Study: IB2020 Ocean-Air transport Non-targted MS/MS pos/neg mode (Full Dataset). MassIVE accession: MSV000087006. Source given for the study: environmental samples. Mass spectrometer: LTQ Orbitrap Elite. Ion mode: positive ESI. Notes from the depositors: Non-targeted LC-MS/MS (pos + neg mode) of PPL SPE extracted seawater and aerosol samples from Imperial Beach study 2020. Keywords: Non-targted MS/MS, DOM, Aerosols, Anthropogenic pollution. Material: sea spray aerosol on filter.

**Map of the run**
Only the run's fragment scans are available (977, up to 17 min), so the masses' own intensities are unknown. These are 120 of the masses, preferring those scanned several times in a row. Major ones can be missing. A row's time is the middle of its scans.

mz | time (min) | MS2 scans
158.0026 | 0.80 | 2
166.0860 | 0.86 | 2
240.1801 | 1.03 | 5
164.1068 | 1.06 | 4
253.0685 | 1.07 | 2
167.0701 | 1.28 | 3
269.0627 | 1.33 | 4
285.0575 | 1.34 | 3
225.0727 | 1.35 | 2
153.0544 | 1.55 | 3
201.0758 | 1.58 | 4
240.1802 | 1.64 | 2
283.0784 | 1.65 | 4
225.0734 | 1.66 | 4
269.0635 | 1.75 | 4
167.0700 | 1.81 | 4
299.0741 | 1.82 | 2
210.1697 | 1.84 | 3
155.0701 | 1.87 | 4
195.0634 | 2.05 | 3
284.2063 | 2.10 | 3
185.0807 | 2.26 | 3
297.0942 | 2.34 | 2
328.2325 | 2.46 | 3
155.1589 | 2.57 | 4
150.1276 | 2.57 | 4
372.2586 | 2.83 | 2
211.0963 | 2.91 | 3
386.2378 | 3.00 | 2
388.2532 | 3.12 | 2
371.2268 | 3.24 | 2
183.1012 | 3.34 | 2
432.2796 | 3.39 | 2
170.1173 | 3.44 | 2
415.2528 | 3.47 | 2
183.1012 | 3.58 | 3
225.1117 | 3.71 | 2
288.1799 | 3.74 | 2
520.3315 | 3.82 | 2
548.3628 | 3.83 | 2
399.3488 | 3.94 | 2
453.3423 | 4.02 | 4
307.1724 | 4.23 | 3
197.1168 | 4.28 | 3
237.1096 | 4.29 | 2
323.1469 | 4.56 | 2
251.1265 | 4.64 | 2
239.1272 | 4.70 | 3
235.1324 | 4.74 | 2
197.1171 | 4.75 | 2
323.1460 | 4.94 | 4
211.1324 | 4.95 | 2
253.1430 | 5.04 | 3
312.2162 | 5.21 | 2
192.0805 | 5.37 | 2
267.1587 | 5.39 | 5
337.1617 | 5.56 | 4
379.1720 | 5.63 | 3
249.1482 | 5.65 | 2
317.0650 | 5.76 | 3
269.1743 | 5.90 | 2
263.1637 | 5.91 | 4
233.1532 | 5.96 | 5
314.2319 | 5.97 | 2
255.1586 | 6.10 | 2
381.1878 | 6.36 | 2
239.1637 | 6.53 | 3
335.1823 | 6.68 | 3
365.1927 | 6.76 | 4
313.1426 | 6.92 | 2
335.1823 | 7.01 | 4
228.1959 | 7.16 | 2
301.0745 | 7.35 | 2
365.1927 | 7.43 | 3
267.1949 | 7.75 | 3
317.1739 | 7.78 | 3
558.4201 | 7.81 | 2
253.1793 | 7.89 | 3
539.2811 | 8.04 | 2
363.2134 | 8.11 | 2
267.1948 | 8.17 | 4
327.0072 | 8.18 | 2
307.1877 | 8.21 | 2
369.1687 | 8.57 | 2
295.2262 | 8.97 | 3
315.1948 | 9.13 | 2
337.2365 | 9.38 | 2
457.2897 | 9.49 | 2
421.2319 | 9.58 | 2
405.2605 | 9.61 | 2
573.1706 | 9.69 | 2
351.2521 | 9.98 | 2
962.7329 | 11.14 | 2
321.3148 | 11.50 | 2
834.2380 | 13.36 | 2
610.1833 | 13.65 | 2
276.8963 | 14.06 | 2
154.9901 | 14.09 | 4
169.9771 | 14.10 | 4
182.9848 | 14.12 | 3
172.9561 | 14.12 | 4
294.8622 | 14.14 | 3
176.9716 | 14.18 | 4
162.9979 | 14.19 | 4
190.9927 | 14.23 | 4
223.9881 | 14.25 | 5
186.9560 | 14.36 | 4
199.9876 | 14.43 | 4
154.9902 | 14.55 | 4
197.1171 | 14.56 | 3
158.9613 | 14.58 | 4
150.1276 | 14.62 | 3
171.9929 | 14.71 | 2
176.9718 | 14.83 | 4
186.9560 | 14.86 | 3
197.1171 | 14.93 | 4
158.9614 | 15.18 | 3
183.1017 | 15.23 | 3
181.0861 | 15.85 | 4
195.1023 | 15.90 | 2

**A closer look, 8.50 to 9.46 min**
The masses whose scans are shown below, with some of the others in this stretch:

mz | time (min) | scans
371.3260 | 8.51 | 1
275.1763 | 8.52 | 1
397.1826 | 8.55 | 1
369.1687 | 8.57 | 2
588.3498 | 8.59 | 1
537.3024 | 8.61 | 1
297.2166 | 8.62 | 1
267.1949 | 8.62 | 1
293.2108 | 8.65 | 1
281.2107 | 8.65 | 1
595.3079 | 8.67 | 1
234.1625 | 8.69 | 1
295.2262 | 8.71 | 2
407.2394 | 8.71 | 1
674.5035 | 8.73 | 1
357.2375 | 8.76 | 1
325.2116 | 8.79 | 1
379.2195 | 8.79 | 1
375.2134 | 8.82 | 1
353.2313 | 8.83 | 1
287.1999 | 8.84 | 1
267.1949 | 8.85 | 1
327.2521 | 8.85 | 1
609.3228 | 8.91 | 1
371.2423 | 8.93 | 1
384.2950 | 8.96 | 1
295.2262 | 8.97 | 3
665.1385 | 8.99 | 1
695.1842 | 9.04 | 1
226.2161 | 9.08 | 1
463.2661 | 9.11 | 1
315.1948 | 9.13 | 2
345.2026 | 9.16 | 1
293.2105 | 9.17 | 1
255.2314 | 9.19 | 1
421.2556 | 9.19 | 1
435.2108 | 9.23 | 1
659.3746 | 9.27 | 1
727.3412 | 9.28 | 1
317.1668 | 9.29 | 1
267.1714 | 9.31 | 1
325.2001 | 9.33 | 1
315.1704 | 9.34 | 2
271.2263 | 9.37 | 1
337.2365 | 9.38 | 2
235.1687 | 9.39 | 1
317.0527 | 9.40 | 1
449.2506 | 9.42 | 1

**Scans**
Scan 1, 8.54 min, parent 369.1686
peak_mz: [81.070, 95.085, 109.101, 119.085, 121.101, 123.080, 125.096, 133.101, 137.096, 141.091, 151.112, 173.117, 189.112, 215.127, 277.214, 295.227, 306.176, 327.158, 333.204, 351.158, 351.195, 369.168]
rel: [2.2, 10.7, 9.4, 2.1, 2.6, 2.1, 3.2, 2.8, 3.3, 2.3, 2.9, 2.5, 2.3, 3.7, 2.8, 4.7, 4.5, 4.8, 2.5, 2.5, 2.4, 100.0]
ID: Ion formula probably C22H25O5+.
Assigned peaks:
  m/z 81.070 C6H9+
  m/z 95.085 C7H11+
  m/z 109.101 C8H13+
  m/z 119.085 C9H11+
  m/z 121.101 C9H13+
  m/z 123.080 C8H11O+
  m/z 125.096 C8H13O+
  m/z 133.101 C10H13+
  m/z 137.096 C9H13O+
  m/z 141.091 C8H13O2+
  m/z 151.112 C10H15O+
  m/z 173.117 C9H17O3+ loss of C13H8O2
  m/z 189.112 C9H17O4+ loss of C13H8O
  m/z 215.127 C11H19O4+ loss of C11H6O
  m/z 327.158 C20H23O4+ loss of C2H2O
  m/z 351.158 C22H23O4+ loss of H2O
  m/z 369.168 C22H25O5+ precursor

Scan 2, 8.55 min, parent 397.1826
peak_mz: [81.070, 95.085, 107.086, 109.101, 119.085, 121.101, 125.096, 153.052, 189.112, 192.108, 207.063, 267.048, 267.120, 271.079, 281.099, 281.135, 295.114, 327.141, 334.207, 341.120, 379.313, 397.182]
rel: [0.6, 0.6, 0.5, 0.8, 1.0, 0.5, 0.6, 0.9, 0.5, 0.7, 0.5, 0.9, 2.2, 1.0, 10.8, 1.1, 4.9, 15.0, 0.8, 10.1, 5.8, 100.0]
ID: Ion C18H30NaO8+, likely [M+Na]+ of C18H30O8; structure open. Class: Carboxylic acids and derivatives.
Assigned peaks:
  m/z 95.085 C7H11+
  m/z 109.101 C8H13+
  m/z 119.085 C9H11+
  m/z 125.096 C8H13O+
  m/z 153.052 C6H10NaO3+
  m/z 267.048 C10H12NaO7+ loss of C8H18O
  m/z 267.120 C12H20NaO5+ loss of C6H10O3
  m/z 271.079 C10H16NaO7+ loss of C8H14O
  m/z 281.099 C12H18NaO6+ loss of C6H12O2
  m/z 281.135 C13H22NaO5+ loss of C5H8O3
  m/z 295.114 C13H20NaO6+ loss of C5H10O2
  m/z 327.141 C14H24NaO7+ loss of C4H6O
  m/z 341.120 C14H22NaO8+ loss of C4H8
  m/z 397.182 C18H30NaO8+ precursor

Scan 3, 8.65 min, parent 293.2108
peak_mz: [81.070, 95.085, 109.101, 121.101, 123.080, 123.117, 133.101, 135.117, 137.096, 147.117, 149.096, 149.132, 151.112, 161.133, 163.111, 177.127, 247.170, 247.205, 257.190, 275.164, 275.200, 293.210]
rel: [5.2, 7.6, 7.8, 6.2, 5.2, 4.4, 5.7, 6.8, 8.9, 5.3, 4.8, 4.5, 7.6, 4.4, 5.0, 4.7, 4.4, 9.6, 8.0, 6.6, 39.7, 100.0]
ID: The ion is C18H29O3+.
Assigned peaks:
  m/z 81.070 C6H9+
  m/z 95.085 C7H11+ loss of C11H18O3
  m/z 109.101 C8H13+ loss of C10H16O3
  m/z 121.101 C9H13+ loss of C9H16O3
  m/z 123.080 C8H11O+ loss of C10H18O2
  m/z 123.117 C9H15+ loss of C9H14O3
  m/z 133.101 C10H13+ loss of C8H16O3
  m/z 135.117 C10H15+ loss of C8H14O3
  m/z 137.096 C9H13O+ loss of C9H16O2
  m/z 147.117 C11H15+ loss of C7H14O3
  m/z 149.096 C10H13O+ loss of C8H16O2
  m/z 149.132 C11H17+ loss of C7H12O3
  m/z 151.112 C10H15O+ loss of C8H14O2
  m/z 161.133 C12H17+ loss of C6H12O3
  m/z 163.111 C11H15O+ loss of C7H14O2
  m/z 177.127 C12H17O+ loss of C6H12O2
  m/z 247.205 C17H27O+ loss of CH2O2
  m/z 257.190 C18H25O+ loss of 2 H2O
  m/z 275.200 C18H27O2+ loss of H2O
  m/z 293.210 C18H29O3+ precursor

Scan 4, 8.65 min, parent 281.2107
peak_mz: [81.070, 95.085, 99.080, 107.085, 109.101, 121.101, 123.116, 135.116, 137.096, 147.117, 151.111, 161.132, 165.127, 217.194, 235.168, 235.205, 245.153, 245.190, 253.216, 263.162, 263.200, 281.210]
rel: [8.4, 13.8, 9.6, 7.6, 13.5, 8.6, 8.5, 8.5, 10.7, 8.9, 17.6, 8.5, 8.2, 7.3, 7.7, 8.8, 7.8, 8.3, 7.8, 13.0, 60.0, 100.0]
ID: The ion is C17H29O3+.
Assigned peaks:
  m/z 81.070 C6H9+
  m/z 95.085 C7H11+ loss of C10H18O3
  m/z 99.080 C6H11O+ loss of C11H18O2
  m/z 107.085 C8H11+ loss of C9H18O3
  m/z 109.101 C8H13+ loss of C9H16O3
  m/z 121.101 C9H13+ loss of C8H16O3
  m/z 123.116 C9H15+ loss of C8H14O3
  m/z 135.116 C10H15+ loss of C7H14O3
  m/z 137.096 C9H13O+ loss of C8H16O2
  m/z 147.117 C11H15+ loss of C6H14O3
  m/z 151.111 C10H15O+ loss of C7H14O2
  m/z 161.132 C12H17+ loss of C5H12O3
  m/z 165.127 C11H17O+ loss of C6H12O2
  m/z 217.194 C16H25+ loss of CH2O2 + H2O
  m/z 235.168 C15H23O2+ loss of C2H6O
  m/z 235.205 C16H27O+ loss of CH2O2
  m/z 245.190 C17H25O+ loss of 2 H2O
  m/z 253.216 C16H29O2+ loss of CO
  m/z 263.200 C17H27O2+ loss of H2O
  m/z 281.210 C17H29O3+ precursor

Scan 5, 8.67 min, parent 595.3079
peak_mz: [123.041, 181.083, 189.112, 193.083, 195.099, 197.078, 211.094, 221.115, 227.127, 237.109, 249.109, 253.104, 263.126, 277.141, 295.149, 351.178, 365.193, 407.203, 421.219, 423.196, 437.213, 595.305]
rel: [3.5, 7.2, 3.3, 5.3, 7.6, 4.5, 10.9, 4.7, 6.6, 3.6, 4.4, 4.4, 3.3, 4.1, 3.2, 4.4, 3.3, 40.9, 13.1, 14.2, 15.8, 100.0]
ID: Ion formula probably C29H48NaO11+.
Assigned peaks:
  m/z 123.041 C5H8NaO2+
  m/z 181.083 C8H14NaO3+
  m/z 189.112 C9H17O4+
  m/z 193.083 C9H14NaO3+
  m/z 195.099 C9H16NaO3+
  m/z 197.078 C8H14NaO4+
  m/z 211.094 C9H16NaO4+
  m/z 227.127 C12H19O4+
  m/z 237.109 C11H18NaO4+
  m/z 249.109 C12H18NaO4+
  m/z 253.104 C11H18NaO5+
  m/z 365.193 C18H30NaO6+
  m/z 407.203 C20H32NaO7+ loss of C9H16O4
  m/z 421.219 C21H34NaO7+ loss of C8H14O4
  m/z 423.196 C20H32NaO8+ loss of C9H16O3
  m/z 437.213 C21H34NaO8+ loss of C8H14O3
  m/z 595.305 C29H48NaO11+ precursor

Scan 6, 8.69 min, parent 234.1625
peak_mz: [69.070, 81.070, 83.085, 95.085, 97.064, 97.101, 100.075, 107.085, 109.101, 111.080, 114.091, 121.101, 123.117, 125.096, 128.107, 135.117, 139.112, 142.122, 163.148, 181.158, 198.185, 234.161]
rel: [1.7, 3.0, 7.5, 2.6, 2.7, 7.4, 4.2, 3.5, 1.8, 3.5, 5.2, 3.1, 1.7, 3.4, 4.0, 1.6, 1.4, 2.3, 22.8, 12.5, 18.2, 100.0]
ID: Ion formula probably C12H25ClNO+.
Assigned peaks:
  m/z 69.070 C5H9+ loss of C7H16ClNO
  m/z 81.070 C6H9+
  m/z 83.085 C6H11+ loss of C6H14ClNO
  m/z 95.085 C7H11+
  m/z 97.064 C6H9O+
  m/z 97.101 C7H13+ loss of C5H12ClNO
  m/z 100.075 C5H10NO+ loss of C7H15Cl
  m/z 107.085 C8H11+
  m/z 109.101 C8H13+
  m/z 111.080 C7H11O+
  m/z 114.091 C6H12NO+ loss of C6H13Cl
  m/z 121.101 C9H13+
  m/z 123.117 C9H15+
  m/z 125.096 C8H13O+
  m/z 128.107 C7H14NO+ loss of C5H11Cl
  m/z 142.122 C8H16NO+ loss of C4H9Cl
  m/z 198.185 C12H24NO+ loss of HCl
  m/z 234.161 C12H25ClNO+ precursor

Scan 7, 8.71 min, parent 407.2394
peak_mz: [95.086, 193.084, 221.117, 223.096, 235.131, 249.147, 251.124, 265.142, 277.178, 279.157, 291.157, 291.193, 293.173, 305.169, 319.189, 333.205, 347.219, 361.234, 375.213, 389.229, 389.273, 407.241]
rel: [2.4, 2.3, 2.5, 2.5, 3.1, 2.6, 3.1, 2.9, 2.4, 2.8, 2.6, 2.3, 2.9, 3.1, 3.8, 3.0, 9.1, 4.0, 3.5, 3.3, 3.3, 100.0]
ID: Ion formula probably C21H36NaO6+.
Assigned peaks:
  m/z 95.086 C7H11+
  m/z 221.117 C13H17O3+
  m/z 223.096 C12H15O4+
  m/z 249.147 C15H21O3+
  m/z 251.124 C12H20NaO4+ loss of C9H16O2
  m/z 265.142 C15H21O4+
  m/z 277.178 C17H25O3+
  m/z 279.157 C14H24NaO4+ loss of C7H12O2
  m/z 293.173 C17H25O4+
  m/z 319.189 C19H27O4+
  m/z 333.205 C20H29O4+
  m/z 347.219 C19H32NaO4+ loss of C2H4O2
  m/z 361.234 C20H34NaO4+ loss of CH2O2
  m/z 375.213 C20H32NaO5+ loss of CH4O
  m/z 389.229 C21H34NaO5+ loss of H2O
  m/z 407.241 C21H36NaO6+ precursor

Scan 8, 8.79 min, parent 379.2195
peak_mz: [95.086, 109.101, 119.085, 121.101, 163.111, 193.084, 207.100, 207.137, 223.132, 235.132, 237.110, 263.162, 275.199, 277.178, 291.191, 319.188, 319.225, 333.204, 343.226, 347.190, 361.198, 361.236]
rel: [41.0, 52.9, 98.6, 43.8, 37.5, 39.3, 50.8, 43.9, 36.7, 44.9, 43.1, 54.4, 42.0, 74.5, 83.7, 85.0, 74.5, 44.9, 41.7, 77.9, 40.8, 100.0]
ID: The ion is C18H32N2NaO5+. This ion alone may not settle the call.
Assigned peaks:
  m/z 95.086 C7H11+
  m/z 109.101 C8H13+
  m/z 119.085 C9H11+
  m/z 121.101 C9H13+
  m/z 163.111 C11H15O+
  m/z 193.084 C9H14NaO3+ loss of C9H18N2O2
  m/z 207.137 C13H19O2+ loss of C5H13N2NaO3
  m/z 223.132 C13H19O3+ loss of C5H13N2NaO2
  m/z 235.132 C14H19O3+
  m/z 263.162 C14H24NaO3+ loss of C4H8N2O2
  m/z 319.188 C17H28NaO4+ loss of CH4N2O

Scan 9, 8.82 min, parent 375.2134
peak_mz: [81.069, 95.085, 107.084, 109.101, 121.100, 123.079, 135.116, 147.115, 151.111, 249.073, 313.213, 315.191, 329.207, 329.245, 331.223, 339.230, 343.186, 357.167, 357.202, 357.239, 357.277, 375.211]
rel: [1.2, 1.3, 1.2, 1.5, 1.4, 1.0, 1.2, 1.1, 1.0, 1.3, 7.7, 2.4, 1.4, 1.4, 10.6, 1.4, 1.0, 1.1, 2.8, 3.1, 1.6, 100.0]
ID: Ion C20H32NaO5+, likely [M+Na]+ of C20H32O5; structure open.
Structure candidates for C20H32O5 [M+Na]+, most likely first:
  Neorustmicin D, CCC1OC(=O)C(C)C(O)C(=O)CC(C)=CC(C)C(O)C(C)=CC1C: 14%
  Narbonolide, CCC1OC(=O)C(C)C(=O)C(C)C(O)C(C)CC(C)C(=O)C=CC1C: 8%
  Neorustmicin C, CCC1OC(=O)C(C)C(O)C(C)=CC(=O)CC(C)C(O)C(C)=CC1C: 7%
  not listed: 71%
Assigned peaks:
  m/z 81.069 C6H9+
  m/z 95.085 C7H11+
  m/z 107.084 C8H11+
  m/z 109.101 C8H13+
  m/z 121.100 C9H13+
  m/z 123.079 C8H11O+
  m/z 135.116 C10H15+
  m/z 151.111 C10H15O+
  m/z 249.073 C11H14NaO5+ loss of C9H18
  m/z 313.213 C19H30NaO2+ loss of CH2O3
  m/z 315.191 C18H28NaO3+ loss of C2H4O2
  m/z 329.207 C19H30NaO3+ loss of CH2O2
  m/z 331.223 C19H32NaO3+ loss of CO2
  m/z 343.186 C19H28NaO4+ loss of CH4O
  m/z 357.202 C20H30NaO4+ loss of H2O
  m/z 375.211 C20H32NaO5+ precursor

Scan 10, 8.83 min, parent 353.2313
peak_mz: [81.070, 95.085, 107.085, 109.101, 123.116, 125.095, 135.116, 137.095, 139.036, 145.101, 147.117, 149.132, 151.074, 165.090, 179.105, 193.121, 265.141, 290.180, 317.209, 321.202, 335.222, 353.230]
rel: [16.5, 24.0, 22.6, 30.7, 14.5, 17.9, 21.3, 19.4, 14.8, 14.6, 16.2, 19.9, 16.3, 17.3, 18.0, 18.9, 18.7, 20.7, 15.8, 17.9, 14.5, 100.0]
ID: Appears at about the same time as scan 9, and the two masses fit one molecule, C20H32O5, as [M+Na]+ there and [M+H]+ here. The ion is then C20H33O5+.
Assigned peaks:
  m/z 81.070 C6H9+
  m/z 95.085 C7H11+
  m/z 107.085 C8H11+
  m/z 109.101 C8H13+
  m/z 123.116 C9H15+
  m/z 125.095 C8H13O+
  m/z 135.116 C10H15+
  m/z 137.095 C9H13O+
  m/z 145.101 C11H13+
  m/z 147.117 C11H15+
  m/z 149.132 C11H17+
  m/z 165.090 C10H13O2+ loss of C10H20O3
  m/z 353.230 C20H33O5+ precursor

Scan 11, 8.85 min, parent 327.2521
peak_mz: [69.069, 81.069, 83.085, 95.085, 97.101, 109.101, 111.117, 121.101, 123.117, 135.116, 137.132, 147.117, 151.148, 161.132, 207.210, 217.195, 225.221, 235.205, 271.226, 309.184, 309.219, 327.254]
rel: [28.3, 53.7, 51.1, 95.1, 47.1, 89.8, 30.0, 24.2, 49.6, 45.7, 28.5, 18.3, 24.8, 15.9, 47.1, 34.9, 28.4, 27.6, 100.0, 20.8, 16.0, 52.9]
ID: The ion is C19H35O4+.
Assigned peaks:
  m/z 69.069 C5H9+
  m/z 81.069 C6H9+
  m/z 83.085 C6H11+
  m/z 95.085 C7H11+
  m/z 97.101 C7H13+
  m/z 109.101 C8H13+
  m/z 111.117 C8H15+
  m/z 121.101 C9H13+
  m/z 123.117 C9H15+
  m/z 135.116 C10H15+ loss of C9H20O4
  m/z 137.132 C10H17+ loss of C9H18O4
  m/z 147.117 C11H15+
  m/z 151.148 C11H19+ loss of C8H16O4
  m/z 161.132 C12H17+
  m/z 207.210 C15H27+ loss of C4H8O4
  m/z 217.195 C16H25+
  m/z 225.221 C15H29O+ loss of C4H6O3
  m/z 235.205 C16H27O+ loss of C3H8O3
  m/z 271.226 C16H31O3+ loss of C3H4O
  m/z 327.254 C19H35O4+ precursor

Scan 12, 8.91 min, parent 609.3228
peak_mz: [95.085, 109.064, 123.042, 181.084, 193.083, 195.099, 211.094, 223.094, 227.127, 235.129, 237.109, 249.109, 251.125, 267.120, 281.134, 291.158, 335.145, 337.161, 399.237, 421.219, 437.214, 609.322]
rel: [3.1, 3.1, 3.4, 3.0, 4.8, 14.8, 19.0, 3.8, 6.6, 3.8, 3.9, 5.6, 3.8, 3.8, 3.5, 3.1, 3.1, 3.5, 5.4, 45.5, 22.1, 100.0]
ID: By mass alone: 109.064 C7H9O+, 95.085 C7H11+. Candidate ion formulas, none certain: C30H50NaO11+ 0.26.

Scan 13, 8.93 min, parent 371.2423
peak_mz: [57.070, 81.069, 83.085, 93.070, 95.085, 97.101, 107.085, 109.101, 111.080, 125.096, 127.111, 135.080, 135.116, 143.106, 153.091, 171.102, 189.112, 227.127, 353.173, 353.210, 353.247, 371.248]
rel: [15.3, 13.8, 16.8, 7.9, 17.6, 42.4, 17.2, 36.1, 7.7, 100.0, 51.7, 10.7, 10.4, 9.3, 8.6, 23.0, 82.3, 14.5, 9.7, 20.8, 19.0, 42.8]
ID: Ion C20H35O6+, likely [M+H]+ of C20H34O6; structure open.
Assigned peaks:
  m/z 57.070 C4H9+
  m/z 81.069 C6H9+
  m/z 83.085 C6H11+
  m/z 93.070 C7H9+
  m/z 95.085 C7H11+
  m/z 97.101 C7H13+
  m/z 107.085 C8H11+
  m/z 109.101 C8H13+
  m/z 111.080 C7H11O+
  m/z 125.096 C8H13O+
  m/z 127.111 C8H15O+
  m/z 135.080 C9H11O+
  m/z 135.116 C10H15+
  m/z 143.106 C8H15O2+
  m/z 153.091 C9H13O2+
  m/z 189.112 C9H17O4+ loss of C11H18O2
  m/z 227.127 C12H19O4+ loss of C8H16O2

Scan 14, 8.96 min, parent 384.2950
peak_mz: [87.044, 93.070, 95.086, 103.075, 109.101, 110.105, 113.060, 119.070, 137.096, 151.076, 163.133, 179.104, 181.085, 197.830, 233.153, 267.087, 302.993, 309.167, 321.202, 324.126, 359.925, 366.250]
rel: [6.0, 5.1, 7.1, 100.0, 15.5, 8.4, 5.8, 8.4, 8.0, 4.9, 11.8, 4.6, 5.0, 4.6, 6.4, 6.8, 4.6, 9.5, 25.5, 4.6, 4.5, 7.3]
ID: Ion C18H42NO7+, likely [M+NH4]+ of C18H38O7; structure open. Class: Organooxygen compounds. This scan alone may not settle the call.
Structure candidates for C18H38O7 [M+NH4]+, most likely first:
  CCCCOCCOCCOCOCOCCOCCOCCCC (in silico): 19%
  not listed: 81%
Assigned peaks:
  m/z 87.044 C4H7O2+
  m/z 93.070 C7H9+
  m/z 95.086 C7H11+
  m/z 103.075 C5H11O2+
  m/z 109.101 C8H13+
  m/z 113.060 C6H9O2+
  m/z 119.070 C5H11O3+
  m/z 137.096 C9H13O+
  m/z 151.076 C9H11O2+
  m/z 163.133 C8H19O3+
  m/z 181.085 C10H13O3+

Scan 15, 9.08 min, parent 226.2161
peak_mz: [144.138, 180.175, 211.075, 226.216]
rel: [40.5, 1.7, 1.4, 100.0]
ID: Ion C14H28NO+, likely [M+H]+ of C14H27NO; structure open. This scan alone may not settle the call.
Assigned peaks:
  m/z 144.138 C8H18NO+ loss of C6H10
  m/z 180.175 C12H22N+ loss of C2H6O
  m/z 226.216 C14H28NO+ precursor

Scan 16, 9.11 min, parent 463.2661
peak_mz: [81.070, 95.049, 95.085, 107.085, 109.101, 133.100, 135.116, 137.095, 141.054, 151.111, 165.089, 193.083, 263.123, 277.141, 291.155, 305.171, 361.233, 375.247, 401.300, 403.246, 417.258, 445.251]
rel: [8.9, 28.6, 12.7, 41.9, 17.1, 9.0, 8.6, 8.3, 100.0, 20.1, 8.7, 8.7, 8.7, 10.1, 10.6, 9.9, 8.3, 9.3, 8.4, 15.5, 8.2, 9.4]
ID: Mass differences fit C2H4O2 to 403.246. By mass alone: 151.111 C10H15O+, 141.054 C7H9O3+, 137.095 C9H13O+, 135.116 C10H15+, 109.101 C8H13+, 107.085 C8H11+, 95.085 C7H11+, 95.049 C6H7O+, 81.070 C6H9+.

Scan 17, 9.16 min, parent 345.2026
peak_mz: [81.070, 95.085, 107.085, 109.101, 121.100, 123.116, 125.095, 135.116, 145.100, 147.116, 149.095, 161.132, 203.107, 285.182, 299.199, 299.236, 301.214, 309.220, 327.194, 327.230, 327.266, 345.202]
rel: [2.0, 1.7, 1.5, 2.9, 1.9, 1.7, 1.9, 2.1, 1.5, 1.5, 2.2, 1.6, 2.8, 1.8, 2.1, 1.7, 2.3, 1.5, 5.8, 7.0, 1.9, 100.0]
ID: Ion C19H30NaO4+, likely [M+Na]+ of C19H30O4; structure open.
Assigned peaks:
  m/z 81.070 C6H9+
  m/z 95.085 C7H11+
  m/z 107.085 C8H11+
  m/z 109.101 C8H13+
  m/z 121.100 C9H13+
  m/z 123.116 C9H15+
  m/z 125.095 C8H13O+
  m/z 135.116 C10H15+
  m/z 147.116 C11H15+ loss of C8H15NaO4
  m/z 149.095 C10H13O+ loss of C9H17NaO3
  m/z 161.132 C12H17+ loss of C7H13NaO4
  m/z 203.107 C13H15O2+
  m/z 285.182 C17H26NaO2+ loss of C2H4O2
  m/z 301.214 C18H30NaO2+ loss of CO2
  m/z 345.202 C19H30NaO4+ precursor

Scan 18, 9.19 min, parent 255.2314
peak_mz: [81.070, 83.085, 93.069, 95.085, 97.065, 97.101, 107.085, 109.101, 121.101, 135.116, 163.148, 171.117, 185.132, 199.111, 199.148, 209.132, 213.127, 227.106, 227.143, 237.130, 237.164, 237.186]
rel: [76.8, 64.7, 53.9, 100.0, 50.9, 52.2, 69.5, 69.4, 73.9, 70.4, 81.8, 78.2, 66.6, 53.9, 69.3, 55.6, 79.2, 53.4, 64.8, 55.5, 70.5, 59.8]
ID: The ion is C16H31O2+.

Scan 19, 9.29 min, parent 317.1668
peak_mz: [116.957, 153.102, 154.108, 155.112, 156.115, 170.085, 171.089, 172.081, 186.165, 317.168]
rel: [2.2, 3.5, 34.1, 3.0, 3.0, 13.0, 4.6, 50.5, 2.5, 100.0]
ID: By mass alone: 154.108 C6H12N5+, 153.102 C8H13N2O+.

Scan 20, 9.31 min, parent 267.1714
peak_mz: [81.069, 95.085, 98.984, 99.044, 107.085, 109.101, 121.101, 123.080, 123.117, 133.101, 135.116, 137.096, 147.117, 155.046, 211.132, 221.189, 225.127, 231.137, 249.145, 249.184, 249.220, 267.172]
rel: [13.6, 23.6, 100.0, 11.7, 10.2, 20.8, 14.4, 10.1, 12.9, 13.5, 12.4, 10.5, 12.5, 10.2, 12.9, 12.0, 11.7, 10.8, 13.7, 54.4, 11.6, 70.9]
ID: Ion formula probably C12H28O4P+.
Assigned peaks:
  m/z 81.069 C6H9+
  m/z 95.085 C7H11+
  m/z 98.984 H4O4P+ loss of C12H24
  m/z 107.085 C8H11+
  m/z 109.101 C8H13+
  m/z 121.101 C9H13+
  m/z 123.080 C8H11O+
  m/z 123.117 C9H15+
  m/z 133.101 C10H13+
  m/z 135.116 C10H15+
  m/z 137.096 C9H13O+
  m/z 147.117 C11H15+
  m/z 155.046 C4H12O4P+ loss of C8H16
  m/z 267.172 C12H28O4P+ precursor

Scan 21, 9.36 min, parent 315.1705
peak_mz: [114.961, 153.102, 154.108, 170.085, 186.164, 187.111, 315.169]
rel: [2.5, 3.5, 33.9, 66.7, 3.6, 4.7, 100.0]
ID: By mass alone: 154.108 C6H12N5+, 153.102 C8H13N2O+.

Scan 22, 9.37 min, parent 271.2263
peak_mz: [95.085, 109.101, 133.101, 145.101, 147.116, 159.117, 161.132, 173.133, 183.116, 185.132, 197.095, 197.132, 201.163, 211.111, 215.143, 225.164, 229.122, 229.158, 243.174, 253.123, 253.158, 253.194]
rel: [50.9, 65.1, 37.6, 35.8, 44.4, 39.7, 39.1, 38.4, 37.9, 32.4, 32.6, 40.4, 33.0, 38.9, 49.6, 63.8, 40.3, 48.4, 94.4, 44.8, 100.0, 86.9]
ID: Ion formula probably C16H31O3+. This scan alone may not settle the call.

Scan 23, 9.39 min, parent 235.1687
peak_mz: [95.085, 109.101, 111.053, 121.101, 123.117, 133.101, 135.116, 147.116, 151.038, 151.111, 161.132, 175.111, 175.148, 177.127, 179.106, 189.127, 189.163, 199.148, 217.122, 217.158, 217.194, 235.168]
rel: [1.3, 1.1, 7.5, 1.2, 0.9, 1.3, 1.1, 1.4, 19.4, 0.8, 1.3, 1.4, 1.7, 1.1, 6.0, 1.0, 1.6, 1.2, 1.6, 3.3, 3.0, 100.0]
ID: Ion C15H23O2+, likely [M+H]+ of C15H22O2; structure open.

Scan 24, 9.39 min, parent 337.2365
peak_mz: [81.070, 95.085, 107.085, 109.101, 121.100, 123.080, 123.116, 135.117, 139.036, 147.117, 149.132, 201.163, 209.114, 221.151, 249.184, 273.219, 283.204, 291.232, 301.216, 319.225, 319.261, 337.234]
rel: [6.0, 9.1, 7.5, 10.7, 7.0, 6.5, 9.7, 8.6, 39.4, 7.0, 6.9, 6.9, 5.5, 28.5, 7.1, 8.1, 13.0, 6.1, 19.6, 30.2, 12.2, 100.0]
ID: Mass differences fit H2O to 319.225, 2 H2O to 301.216, CH2O2 to 291.232, 3 H2O to 283.204. By mass alone: 149.132 C11H17+, 147.117 C11H15+, 135.117 C10H15+, 123.116 C9H15+, 123.080 C8H11O+, 121.100 C9H13+, 109.101 C8H13+, 107.085 C8H11+, 95.085 C7H11+, 81.070 C6H9+.

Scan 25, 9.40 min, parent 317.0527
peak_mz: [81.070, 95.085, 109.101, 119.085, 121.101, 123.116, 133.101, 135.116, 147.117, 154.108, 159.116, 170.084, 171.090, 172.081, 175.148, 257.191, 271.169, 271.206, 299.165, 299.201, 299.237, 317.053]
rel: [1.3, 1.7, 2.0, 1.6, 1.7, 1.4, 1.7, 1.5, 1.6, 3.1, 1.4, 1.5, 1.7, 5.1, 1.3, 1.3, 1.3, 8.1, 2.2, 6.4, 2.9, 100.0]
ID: By mass alone: 109.101 C8H13+, 95.085 C7H11+, 81.070 C6H9+.

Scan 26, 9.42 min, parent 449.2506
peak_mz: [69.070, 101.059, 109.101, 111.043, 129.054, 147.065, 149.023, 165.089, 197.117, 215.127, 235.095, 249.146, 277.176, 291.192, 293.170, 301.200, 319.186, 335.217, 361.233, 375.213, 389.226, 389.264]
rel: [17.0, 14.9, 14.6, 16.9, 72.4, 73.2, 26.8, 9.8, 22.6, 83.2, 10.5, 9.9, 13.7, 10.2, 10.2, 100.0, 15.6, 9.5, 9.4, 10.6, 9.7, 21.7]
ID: By mass alone: 147.065 C6H11O4+, 129.054 C6H9O3+, 111.043 C6H7O2+, 109.101 C8H13+, 101.059 C5H9O2+, 69.070 C5H9+.

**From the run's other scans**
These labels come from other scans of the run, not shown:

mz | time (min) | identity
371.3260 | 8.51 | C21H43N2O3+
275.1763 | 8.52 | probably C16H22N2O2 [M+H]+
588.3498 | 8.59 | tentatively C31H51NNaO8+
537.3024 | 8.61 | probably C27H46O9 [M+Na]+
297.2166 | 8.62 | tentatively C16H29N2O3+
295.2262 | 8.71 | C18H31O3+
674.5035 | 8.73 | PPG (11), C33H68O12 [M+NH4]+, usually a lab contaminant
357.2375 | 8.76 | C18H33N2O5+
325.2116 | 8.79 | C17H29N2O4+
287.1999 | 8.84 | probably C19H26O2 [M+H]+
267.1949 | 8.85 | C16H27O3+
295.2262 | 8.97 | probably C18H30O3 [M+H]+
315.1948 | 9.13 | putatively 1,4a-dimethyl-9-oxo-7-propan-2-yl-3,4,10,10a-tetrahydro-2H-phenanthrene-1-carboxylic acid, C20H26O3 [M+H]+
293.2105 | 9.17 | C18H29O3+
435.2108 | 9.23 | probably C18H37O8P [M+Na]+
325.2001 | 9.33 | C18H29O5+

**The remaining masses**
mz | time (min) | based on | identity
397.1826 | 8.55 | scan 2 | probably C18H30O8 [M+Na]+
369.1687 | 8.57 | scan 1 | tentatively C22H25O5+
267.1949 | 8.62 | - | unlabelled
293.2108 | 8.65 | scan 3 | C18H29O3+
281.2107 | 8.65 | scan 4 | C17H29O3+
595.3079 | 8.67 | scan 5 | tentatively C29H48NaO11+
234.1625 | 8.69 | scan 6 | tentatively C12H25ClNO+
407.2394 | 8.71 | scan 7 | tentatively C21H36NaO6+
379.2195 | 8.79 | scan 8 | probably C18H32N2NaO5+
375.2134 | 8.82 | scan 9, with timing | probably [M+Na]+ of the molecule that gives 353.2313 (C20H32O5)
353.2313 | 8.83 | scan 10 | probably C20H32O5 [M+H]+
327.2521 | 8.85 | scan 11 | C19H35O4+
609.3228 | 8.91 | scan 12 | unlabelled
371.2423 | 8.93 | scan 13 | probably C20H34O6 [M+H]+
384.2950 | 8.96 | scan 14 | probably C18H38O7 [M+NH4]+
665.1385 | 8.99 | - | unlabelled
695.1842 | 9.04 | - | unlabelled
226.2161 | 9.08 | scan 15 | probably C14H27NO [M+H]+
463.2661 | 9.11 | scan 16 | unlabelled
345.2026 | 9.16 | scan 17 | probably C19H30O4 [M+Na]+
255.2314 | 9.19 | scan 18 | probably C16H31O2+
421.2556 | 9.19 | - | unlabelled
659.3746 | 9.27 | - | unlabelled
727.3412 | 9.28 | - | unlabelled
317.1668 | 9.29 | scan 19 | unlabelled
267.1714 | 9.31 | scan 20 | tentatively C12H28O4P+
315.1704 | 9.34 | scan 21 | unlabelled
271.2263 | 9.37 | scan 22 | tentatively C16H31O3+
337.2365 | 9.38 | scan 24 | unlabelled
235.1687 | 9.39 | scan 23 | probably C15H22O2 [M+H]+
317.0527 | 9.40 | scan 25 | unlabelled
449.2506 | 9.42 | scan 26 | unlabelled

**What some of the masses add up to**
- At 8.83 min, 2 masses probably come from one molecule, C20H32O5: 353.2313 [M+H]+ and 375.2134 [M+Na]+.